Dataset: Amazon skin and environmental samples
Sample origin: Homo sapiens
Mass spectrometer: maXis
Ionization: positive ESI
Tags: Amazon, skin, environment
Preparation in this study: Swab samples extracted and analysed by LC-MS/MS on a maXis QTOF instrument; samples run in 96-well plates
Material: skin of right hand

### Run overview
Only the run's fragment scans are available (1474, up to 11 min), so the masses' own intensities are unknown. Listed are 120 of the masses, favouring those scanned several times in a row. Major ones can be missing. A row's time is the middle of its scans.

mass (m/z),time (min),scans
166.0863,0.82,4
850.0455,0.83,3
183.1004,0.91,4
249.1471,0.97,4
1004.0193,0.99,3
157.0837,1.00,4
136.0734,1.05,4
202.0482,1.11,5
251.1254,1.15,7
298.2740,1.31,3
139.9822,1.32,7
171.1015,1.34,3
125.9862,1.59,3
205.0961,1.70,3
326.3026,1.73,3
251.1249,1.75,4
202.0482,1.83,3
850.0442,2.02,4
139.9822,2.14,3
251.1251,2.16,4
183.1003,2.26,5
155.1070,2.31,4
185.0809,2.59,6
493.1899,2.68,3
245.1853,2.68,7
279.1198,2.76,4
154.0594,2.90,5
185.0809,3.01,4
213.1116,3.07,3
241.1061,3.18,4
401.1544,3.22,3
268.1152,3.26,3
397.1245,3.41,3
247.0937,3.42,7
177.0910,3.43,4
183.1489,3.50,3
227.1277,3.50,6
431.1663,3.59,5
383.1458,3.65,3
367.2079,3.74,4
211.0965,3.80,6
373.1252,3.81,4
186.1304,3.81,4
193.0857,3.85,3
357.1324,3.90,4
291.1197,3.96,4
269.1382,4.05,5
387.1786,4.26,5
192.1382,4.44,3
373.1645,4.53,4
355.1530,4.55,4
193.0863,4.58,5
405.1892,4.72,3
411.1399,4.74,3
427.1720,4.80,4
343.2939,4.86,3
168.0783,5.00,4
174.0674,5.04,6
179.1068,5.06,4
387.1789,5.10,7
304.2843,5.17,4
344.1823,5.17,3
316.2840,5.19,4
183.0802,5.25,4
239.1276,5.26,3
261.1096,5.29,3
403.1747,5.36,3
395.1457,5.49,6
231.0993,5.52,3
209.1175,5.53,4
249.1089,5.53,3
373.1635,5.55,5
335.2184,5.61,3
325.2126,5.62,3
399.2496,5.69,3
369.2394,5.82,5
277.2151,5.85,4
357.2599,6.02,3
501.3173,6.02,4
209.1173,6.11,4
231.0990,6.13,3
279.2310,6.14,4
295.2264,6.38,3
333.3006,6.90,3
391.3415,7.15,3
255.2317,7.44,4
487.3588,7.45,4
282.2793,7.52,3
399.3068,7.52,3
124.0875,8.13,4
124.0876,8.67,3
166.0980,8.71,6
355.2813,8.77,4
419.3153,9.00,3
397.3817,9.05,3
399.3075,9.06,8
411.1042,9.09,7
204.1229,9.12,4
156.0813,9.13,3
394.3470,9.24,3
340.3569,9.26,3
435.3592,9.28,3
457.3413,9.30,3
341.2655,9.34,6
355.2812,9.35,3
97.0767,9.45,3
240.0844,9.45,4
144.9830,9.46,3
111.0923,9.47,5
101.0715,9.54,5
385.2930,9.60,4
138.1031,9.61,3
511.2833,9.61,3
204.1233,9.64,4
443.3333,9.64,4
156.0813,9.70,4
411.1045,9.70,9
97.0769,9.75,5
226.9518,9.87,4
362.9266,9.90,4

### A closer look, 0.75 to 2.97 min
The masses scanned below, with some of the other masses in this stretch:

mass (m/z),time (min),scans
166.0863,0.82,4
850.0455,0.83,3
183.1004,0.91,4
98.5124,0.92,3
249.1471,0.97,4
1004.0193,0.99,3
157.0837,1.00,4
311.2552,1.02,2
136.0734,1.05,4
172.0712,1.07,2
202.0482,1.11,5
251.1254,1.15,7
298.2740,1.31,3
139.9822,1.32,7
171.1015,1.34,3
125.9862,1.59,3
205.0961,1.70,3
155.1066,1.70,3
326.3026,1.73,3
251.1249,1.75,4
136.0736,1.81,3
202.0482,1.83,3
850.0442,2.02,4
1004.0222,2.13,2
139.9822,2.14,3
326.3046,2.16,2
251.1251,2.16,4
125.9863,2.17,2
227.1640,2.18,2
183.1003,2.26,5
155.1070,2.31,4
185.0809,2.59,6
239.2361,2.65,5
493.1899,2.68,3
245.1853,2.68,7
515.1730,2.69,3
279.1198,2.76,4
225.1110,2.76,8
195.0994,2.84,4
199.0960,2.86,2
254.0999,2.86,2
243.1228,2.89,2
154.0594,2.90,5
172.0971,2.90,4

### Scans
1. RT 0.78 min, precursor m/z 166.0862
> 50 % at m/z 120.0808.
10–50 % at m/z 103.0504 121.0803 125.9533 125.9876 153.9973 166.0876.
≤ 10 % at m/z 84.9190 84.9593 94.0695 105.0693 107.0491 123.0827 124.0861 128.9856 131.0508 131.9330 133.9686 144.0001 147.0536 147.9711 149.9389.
C9H12NO2+; most likely C9H11NO2 as [M+H]+. No structure assigned.
Structure candidates, most likely first: 0.17 Cinnamic acid, O=C(O)C=Cc1ccccc1 as [M+NH4]+ | 0.12 Phenylalanine, NC(Cc1ccccc1)C(=O)O as [M+H]+ | 0.71 not listed
Assigned peaks: 105.0693 = C8H9+ loss of CH3NO2 | 107.0491 = C7H7O+ loss of C2H5NO | 120.0808 = C8H10N+ loss of CH2O2 | 166.0876 = precursor

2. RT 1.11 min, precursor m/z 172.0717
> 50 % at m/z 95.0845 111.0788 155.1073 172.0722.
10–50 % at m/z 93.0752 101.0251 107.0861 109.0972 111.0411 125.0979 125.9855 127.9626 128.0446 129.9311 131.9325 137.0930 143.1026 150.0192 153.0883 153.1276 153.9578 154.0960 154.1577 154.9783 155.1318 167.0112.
Formula: undetermined. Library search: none.

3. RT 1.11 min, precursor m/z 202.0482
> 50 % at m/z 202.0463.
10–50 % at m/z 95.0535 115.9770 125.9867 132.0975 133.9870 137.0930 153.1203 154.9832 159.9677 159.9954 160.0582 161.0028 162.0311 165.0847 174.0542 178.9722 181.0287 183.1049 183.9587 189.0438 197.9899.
Best ion formula, uncertain: C9H9NNaO3+. This ion alone may not settle the call. Much of the strong signal is not assigned to this ion.

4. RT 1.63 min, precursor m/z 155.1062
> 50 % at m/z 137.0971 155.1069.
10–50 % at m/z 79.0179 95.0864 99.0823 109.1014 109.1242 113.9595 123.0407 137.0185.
The ion is C9H15O2+.
Assigned peaks: 79.0179 = C5H3O+ | 95.0864 = C7H11+ loss of C2H4O2 | 109.1014 = C8H13+ loss of CH2O2 | 137.0971 = C9H13O+ loss of H2O | 155.1069 = precursor

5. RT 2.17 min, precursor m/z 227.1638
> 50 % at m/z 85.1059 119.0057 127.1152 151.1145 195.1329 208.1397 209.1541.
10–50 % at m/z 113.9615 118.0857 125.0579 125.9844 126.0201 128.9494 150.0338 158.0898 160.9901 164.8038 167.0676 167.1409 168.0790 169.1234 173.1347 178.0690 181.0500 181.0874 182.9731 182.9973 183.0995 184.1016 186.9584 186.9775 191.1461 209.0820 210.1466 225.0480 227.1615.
The ion is C13H23O3+. This scan alone may not settle the call. Much of the strong signal is not assigned to this ion.

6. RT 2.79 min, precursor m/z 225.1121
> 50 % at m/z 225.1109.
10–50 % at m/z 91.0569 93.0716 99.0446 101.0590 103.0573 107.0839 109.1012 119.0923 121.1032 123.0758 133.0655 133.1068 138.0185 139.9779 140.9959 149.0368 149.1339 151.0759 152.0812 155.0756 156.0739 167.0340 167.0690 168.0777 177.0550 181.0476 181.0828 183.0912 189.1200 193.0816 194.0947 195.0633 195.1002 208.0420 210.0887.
Best ion formula, uncertain: C12H17O4+. Much of the strong signal is not assigned to this ion.

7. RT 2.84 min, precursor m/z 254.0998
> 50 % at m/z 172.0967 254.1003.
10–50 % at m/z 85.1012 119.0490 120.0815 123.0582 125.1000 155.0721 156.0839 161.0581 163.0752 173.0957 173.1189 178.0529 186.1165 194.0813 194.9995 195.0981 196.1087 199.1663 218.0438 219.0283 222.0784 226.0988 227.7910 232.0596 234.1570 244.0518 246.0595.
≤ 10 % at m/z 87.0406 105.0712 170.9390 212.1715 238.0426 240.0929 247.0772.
The ion is C10H17NNaO5+. This ion alone may not settle the call.

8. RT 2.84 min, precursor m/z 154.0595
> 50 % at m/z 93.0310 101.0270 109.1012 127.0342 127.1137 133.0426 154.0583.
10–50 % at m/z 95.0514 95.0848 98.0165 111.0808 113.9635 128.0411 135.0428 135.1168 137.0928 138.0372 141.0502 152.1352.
Formula: undetermined. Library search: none.

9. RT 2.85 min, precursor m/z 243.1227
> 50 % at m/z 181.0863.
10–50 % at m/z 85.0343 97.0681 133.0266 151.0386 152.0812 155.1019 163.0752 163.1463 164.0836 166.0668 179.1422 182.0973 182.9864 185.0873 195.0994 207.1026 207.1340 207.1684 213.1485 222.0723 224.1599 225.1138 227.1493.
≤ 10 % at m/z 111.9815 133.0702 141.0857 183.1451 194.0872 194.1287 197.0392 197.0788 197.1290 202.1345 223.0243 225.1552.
C12H19O5+; most likely C12H18O5 as [M+H]+. No structure assigned. Much of the strong signal is not assigned to this ion.

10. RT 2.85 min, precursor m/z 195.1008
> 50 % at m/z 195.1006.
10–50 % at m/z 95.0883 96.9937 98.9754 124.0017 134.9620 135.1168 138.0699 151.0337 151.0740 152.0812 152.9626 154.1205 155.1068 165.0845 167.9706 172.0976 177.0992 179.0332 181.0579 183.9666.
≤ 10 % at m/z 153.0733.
Best ion formula, uncertain: C11H15O3+. This scan alone may not settle the call. Much of the strong signal is not assigned to this ion.

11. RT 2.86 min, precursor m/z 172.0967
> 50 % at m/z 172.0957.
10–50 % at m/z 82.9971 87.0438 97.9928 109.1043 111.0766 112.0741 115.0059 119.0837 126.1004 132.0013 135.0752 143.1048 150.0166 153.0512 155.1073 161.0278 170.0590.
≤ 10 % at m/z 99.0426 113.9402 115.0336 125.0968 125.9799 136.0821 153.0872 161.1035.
Best ion formula, uncertain: C8H14NO3+. Much of the strong signal is not assigned to this ion.

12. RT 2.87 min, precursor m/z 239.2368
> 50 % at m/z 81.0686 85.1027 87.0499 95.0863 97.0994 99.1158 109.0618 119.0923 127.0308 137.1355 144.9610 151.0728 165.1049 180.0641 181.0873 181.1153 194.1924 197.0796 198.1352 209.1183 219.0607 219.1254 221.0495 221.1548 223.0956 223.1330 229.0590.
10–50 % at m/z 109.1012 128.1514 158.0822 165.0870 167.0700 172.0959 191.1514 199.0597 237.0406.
Best ion formula, uncertain: C16H31O+. Much of the strong signal is not assigned to this ion.

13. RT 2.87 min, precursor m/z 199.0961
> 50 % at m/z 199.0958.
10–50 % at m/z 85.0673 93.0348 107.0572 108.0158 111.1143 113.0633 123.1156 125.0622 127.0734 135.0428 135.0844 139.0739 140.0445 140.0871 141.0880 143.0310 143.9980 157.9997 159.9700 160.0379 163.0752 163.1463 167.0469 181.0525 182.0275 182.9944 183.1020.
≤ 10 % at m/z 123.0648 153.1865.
The ion is C10H15O4+. This scan alone may not settle the call. Much of the strong signal is not assigned to this ion.

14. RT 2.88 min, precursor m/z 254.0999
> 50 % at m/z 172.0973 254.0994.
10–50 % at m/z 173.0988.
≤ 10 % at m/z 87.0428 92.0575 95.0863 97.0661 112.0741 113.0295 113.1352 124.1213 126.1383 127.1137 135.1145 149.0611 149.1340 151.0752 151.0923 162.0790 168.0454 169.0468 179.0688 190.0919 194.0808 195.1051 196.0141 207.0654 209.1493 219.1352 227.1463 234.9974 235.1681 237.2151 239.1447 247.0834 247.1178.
C10H17NNaO5+; most likely C10H17NO5 as [M+Na]+. No structure assigned. This ion alone may not settle the call.
Assigned peaks: 112.0741 = C4H11NNaO+ loss of C6H6O4 | 172.0973 = C8H14NO3+ loss of C2H3NaO2 | 179.0688 = C8H12NaO3+ loss of C2H5NO2 | 194.0808 = C10H12NO3+ | 254.0994 = precursor

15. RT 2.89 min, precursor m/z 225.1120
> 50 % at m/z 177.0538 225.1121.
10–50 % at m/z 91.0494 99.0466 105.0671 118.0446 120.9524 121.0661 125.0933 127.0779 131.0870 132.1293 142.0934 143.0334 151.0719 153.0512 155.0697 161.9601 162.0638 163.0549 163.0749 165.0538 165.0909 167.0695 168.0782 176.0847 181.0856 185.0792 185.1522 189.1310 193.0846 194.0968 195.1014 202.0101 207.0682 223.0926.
The ion is C12H17O4+.

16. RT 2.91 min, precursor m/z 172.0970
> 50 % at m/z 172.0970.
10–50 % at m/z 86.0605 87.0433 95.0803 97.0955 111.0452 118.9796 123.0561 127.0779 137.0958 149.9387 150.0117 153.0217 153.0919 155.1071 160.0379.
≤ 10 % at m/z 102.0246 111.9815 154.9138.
C8H14NO3+; most likely C8H13NO3 as [M+H]+. No structure assigned.

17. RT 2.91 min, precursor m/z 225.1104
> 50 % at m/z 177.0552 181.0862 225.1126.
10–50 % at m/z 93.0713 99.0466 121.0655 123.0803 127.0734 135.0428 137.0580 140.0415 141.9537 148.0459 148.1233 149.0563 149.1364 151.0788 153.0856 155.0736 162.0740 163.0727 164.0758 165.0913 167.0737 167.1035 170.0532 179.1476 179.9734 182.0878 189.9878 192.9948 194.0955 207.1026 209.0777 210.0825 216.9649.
Formula: undetermined. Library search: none.

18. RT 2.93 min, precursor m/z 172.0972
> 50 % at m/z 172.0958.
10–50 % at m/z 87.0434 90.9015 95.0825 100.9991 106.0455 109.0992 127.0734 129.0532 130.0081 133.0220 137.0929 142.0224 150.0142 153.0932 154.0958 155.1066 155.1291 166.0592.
Best ion formula, uncertain: C8H14NO3+. Much of the strong signal is not assigned to this ion.

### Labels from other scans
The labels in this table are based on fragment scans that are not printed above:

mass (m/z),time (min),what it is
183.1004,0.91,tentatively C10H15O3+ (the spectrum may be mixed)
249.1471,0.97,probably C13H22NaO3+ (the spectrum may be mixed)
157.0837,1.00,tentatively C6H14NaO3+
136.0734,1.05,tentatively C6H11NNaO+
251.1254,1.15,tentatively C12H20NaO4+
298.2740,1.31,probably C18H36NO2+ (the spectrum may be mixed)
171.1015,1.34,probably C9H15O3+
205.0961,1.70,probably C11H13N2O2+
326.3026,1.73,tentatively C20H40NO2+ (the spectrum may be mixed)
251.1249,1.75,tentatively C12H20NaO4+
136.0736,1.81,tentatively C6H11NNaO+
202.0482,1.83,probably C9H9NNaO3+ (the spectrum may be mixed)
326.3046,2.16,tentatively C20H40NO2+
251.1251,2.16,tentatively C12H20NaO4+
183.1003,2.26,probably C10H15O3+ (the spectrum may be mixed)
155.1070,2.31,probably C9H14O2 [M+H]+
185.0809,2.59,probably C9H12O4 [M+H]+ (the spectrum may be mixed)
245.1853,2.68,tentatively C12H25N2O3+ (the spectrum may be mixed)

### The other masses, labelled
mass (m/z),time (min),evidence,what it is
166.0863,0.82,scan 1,probably C9H11NO2 [M+H]+
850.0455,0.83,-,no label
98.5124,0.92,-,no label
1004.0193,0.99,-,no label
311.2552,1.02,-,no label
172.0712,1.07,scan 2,no label
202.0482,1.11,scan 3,tentatively C9H9NNaO3+ (the spectrum may be mixed)
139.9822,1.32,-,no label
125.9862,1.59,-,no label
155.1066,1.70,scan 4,C9H15O2+
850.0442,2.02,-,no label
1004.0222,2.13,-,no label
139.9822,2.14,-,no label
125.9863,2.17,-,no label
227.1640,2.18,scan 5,probably C13H23O3+ (the spectrum may be mixed)
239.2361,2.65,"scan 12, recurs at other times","tentatively C16H31O+ (the spectrum may be mixed) (perhaps background, or a peak's tail)"
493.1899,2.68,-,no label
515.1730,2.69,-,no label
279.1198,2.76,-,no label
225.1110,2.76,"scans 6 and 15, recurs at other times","tentatively C12H17O4+ (the spectrum may be mixed) (perhaps background, or a peak's tail)"
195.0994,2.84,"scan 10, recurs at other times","tentatively C11H15O3+ (the spectrum may be mixed) (perhaps background, or a peak's tail)"
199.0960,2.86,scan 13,probably C10H15O4+ (the spectrum may be mixed)
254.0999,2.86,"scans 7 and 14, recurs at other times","probably C10H17NO5 [M+Na]+ (perhaps background, or a peak's tail)"
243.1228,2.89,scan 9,probably C12H18O5 [M+H]+ (the spectrum may be mixed)
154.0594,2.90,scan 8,no label
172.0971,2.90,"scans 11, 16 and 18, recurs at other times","probably C8H13NO3 [M+H]+ (perhaps background, or a peak's tail)"